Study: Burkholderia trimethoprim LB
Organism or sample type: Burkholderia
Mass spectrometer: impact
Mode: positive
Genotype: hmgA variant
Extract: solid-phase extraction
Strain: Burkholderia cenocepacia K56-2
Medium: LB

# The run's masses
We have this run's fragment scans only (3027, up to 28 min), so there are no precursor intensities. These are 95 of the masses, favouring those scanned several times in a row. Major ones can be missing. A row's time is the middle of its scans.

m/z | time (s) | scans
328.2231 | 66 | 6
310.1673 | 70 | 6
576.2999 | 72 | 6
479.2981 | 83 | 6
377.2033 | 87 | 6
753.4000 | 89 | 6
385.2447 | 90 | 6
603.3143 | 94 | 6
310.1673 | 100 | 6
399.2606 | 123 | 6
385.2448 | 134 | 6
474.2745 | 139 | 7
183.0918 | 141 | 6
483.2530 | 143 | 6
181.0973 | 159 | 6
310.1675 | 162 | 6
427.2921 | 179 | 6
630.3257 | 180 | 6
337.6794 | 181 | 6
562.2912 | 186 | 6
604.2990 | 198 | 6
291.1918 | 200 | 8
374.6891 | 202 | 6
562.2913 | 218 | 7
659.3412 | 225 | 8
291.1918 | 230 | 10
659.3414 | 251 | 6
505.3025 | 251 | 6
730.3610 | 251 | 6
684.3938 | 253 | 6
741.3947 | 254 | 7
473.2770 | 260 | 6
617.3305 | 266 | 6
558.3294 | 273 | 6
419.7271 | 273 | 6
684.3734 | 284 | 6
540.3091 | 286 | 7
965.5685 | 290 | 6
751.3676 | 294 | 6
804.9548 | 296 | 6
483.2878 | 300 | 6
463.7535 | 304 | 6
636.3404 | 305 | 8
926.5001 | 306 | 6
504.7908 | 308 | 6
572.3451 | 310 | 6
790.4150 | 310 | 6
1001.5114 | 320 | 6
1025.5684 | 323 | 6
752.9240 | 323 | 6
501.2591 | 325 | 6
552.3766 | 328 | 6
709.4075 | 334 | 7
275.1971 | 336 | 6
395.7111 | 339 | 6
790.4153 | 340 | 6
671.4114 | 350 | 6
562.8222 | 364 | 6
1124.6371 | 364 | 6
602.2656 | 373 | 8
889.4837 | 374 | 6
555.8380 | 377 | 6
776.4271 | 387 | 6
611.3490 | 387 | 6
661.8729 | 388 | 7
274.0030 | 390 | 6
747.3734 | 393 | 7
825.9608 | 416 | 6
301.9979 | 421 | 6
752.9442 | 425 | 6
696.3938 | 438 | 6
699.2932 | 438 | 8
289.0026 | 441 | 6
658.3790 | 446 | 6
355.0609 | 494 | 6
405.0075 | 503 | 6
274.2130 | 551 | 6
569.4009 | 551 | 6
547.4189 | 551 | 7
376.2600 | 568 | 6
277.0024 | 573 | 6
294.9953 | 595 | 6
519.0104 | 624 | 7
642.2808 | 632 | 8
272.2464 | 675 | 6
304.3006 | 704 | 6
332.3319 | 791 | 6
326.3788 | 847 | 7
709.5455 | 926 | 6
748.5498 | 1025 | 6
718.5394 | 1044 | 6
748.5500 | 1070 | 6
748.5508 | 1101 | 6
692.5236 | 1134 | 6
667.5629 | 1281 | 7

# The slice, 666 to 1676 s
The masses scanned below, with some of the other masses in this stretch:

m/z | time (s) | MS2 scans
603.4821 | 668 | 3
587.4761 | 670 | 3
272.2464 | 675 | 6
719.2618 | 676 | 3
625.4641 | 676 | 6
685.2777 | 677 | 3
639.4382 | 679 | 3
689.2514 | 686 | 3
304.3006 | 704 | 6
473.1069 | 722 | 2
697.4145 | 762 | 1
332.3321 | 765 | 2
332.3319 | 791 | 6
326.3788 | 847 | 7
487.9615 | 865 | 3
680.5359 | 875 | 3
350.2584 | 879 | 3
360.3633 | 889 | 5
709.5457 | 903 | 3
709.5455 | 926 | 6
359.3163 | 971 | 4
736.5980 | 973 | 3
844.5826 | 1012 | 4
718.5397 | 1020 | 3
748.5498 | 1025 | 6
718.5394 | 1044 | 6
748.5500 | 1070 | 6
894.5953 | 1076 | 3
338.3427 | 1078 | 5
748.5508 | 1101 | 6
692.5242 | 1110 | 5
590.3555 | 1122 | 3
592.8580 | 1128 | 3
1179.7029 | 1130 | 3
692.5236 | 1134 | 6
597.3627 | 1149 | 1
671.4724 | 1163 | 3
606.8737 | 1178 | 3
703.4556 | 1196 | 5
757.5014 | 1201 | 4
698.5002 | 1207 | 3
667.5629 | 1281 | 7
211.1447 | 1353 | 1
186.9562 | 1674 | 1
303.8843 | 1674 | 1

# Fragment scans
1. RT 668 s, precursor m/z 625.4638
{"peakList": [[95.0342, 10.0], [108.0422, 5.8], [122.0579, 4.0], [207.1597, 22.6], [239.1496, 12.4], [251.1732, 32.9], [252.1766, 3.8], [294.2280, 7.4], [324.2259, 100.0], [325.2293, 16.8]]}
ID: Ion formula probably C30H62N6NaO6+. Confidence 0.80.
Annotated peaks: 108.0422: C4H7NNaO+ | 122.0579: C5H9NNaO+ | 251.1732: C12H24N2NaO2+ | 324.2259: C15H31N3NaO3+

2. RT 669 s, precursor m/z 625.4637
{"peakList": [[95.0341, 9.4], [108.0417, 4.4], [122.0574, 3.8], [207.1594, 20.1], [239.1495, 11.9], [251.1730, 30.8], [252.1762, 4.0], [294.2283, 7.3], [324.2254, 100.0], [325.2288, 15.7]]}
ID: Ion formula probably C30H62N6NaO6+. Confidence 0.80.
Annotated peaks: 95.0341: C2H7O4+ | 108.0417: C4H7NNaO+ | 251.1730: C12H24N2NaO2+ | 324.2254: C15H31N3NaO3+

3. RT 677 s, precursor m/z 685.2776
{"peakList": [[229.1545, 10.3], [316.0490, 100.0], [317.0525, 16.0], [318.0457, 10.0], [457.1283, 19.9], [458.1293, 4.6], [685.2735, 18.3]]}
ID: Tentative formulas, best first: C33H46N2NaO10S+ 0.35.

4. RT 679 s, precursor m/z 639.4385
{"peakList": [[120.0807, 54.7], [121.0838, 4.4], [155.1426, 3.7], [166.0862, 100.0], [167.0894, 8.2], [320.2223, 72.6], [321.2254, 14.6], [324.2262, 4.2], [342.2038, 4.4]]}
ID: The ion is C38H59N2O6+. Confidence 0.97. Class: Carboxylic acids and derivatives.
Annotated peaks: 120.0807: C8H10N+ | 166.0862: C9H12NO2+ | 320.2223: C19H30NO3+

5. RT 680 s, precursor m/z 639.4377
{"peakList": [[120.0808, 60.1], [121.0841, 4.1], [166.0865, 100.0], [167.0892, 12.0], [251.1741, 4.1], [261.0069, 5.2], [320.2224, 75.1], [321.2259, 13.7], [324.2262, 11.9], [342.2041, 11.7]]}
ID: The ion is C38H59N2O6+. Confidence 0.97. Class: Carboxylic acids and derivatives.
Annotated peaks: 120.0808: C8H10N+ | 166.0865: C9H12NO2+ | 320.2224: C19H30NO3+ | 342.2041: C18H30O6+•

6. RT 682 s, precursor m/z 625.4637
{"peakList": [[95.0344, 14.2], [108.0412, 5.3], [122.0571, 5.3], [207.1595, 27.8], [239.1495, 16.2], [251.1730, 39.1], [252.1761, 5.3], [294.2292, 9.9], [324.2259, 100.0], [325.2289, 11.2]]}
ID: Ion formula probably C30H62N6NaO6+. Confidence 0.80.
Annotated peaks: 122.0571: C5H9NNaO+ | 251.1730: C12H24N2NaO2+ | 294.2292: C15H28N5O+ | 324.2259: C15H31N3NaO3+

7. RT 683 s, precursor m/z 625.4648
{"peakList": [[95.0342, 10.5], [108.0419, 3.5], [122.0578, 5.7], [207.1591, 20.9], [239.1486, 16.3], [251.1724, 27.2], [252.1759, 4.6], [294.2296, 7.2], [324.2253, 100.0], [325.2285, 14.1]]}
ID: Ion formula probably C30H62N6NaO6+. Confidence 0.80.
Annotated peaks: 122.0578: C5H9NNaO+ | 207.1591: C10H23O4+ | 251.1724: C12H24N2NaO2+ | 324.2253: C15H31N3NaO3+

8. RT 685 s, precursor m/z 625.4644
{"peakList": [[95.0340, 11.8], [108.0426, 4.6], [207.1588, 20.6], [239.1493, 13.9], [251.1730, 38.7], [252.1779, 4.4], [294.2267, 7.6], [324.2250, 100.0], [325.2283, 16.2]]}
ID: Ion formula probably C30H62N6NaO6+. Confidence 0.80.
Annotated peaks: 95.0340: C2H7O4+ | 108.0426: C4H7NNaO+ | 251.1730: C12H24N2NaO2+

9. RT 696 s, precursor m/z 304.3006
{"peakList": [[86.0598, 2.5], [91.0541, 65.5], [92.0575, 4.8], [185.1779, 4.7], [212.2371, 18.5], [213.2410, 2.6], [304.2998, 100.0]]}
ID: [M]+ of C21H38N: Benzododecinium, CCCCCCCCCCCC[N+](C)(C)Cc1ccccc1, or an isomer much like it. Confidence 0.91. Class: Benzene and substituted derivatives.
Annotated peaks: 91.0541: C7H7+ | 212.2371: C14H30N+ | 304.2998: C21H38N+ precursor

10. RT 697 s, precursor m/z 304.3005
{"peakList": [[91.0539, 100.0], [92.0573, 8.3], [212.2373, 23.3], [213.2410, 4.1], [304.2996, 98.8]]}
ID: [M]+ of C21H38N: Benzododecinium, CCCCCCCCCCCC[N+](C)(C)Cc1ccccc1, or an isomer much like it. Confidence 0.92. Class: Benzene and substituted derivatives.
Annotated peaks: 91.0539: C7H7+ | 212.2373: C14H30N+ | 304.2996: C21H38N+ precursor

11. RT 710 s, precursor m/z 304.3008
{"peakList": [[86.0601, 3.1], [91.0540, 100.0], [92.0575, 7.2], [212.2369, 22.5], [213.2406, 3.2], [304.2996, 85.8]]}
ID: [M]+ of C21H38N: Benzododecinium, CCCCCCCCCCCC[N+](C)(C)Cc1ccccc1, or an isomer much like it. Confidence 0.95. Class: Benzene and substituted derivatives.
Annotated peaks: 91.0540: C7H7+ | 212.2369: C14H30N+ | 304.2996: C21H38N+ precursor

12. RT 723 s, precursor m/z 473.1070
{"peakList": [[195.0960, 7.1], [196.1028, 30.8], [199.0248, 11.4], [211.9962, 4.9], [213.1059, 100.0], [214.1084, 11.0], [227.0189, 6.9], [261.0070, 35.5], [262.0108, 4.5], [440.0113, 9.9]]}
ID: Unknown.

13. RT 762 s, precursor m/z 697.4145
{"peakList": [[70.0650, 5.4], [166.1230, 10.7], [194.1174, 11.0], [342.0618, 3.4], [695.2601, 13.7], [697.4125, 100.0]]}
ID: Low-mass fragments fit 166.1230 C10H16NO+, 70.0650 C4H8N+. Often a marker: 70.0650 (proline immonium); isomers are possible.

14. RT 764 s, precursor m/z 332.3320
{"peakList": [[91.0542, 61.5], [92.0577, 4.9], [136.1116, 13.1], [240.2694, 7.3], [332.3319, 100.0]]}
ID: [M]+ of C23H42N: Benzyl-dimethyl-tetradecylammonium, CCCCCCCCCCCCCC[N+](C)(C)Cc1ccccc1, or an isomer much like it. Confidence 0.96. Class: Benzene and substituted derivatives.
Annotated peaks: 91.0542: C7H7+ | 136.1116: C9H14N+ | 332.3319: C23H42N+ precursor

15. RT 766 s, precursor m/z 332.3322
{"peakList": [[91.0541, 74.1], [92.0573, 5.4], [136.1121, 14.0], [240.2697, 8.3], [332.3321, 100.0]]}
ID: [M]+ of C23H42N: Benzyl-dimethyl-tetradecylammonium, CCCCCCCCCCCCCC[N+](C)(C)Cc1ccccc1, or an isomer much like it. Confidence 0.96. Class: Benzene and substituted derivatives.
Annotated peaks: 91.0541: C7H7+ | 136.1121: C9H14N+ | 332.3321: C23H42N+ precursor

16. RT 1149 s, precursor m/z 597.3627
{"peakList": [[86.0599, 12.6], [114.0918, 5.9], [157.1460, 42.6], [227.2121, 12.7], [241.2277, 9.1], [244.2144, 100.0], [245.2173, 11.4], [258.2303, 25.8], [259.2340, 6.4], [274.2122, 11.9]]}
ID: Low-mass fragments fit 114.0918 C6H12NO+, 86.0599 C4H8NO+.

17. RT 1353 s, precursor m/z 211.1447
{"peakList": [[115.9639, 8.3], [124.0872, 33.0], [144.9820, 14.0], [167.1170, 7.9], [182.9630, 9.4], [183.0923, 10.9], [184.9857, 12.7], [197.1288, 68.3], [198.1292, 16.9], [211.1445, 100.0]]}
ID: Unassigned.

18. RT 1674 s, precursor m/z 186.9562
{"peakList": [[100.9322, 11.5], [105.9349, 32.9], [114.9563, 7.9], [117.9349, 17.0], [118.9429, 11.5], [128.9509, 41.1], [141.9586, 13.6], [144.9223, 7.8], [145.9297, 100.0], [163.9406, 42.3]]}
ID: Likely inorganic or metal-containing ion. Confidence 0.80.

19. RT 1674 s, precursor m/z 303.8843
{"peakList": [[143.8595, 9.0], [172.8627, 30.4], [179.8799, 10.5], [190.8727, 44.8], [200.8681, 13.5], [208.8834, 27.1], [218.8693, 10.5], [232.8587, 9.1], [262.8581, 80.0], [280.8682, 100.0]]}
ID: Likely inorganic or metal-containing ion. Confidence 0.65.

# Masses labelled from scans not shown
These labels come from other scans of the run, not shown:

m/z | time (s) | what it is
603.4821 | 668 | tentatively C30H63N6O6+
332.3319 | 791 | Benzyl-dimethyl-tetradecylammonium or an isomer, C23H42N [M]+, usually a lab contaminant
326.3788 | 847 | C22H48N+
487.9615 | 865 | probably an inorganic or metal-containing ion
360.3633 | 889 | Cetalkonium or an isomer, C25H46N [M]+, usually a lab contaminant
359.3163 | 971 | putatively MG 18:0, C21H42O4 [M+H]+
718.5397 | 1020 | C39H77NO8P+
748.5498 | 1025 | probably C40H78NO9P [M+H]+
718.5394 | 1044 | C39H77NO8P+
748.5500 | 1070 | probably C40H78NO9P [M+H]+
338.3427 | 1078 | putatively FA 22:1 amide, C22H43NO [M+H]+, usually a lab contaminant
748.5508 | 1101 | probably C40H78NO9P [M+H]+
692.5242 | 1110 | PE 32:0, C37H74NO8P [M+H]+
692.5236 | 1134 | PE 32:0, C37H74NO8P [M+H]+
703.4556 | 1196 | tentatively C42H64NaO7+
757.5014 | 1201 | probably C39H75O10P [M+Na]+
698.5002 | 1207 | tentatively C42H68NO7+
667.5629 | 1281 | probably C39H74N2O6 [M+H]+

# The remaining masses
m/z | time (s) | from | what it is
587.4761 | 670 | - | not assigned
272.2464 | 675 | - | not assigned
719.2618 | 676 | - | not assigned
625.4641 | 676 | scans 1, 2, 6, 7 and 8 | tentatively C30H62N6NaO6+
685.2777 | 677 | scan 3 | not assigned
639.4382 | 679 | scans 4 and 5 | C38H59N2O6+
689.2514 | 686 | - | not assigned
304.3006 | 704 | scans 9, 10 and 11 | Benzododecinium or an isomer, C21H38N [M]+, usually a lab contaminant
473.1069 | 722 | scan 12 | not assigned
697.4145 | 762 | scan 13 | not assigned
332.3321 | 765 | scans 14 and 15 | Benzyl-dimethyl-tetradecylammonium or an isomer, C23H42N [M]+, usually a lab contaminant
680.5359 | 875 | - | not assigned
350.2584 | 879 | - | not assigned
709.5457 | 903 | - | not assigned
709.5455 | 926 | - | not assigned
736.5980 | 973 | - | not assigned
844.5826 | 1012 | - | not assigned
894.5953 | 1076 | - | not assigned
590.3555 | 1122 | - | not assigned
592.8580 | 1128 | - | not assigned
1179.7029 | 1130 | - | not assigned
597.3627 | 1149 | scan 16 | not assigned
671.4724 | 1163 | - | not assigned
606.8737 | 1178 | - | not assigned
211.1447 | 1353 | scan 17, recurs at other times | not assigned (perhaps background, or a peak's tail)
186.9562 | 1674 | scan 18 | probably an inorganic or metal-containing ion
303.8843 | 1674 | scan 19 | probably an inorganic or metal-containing ion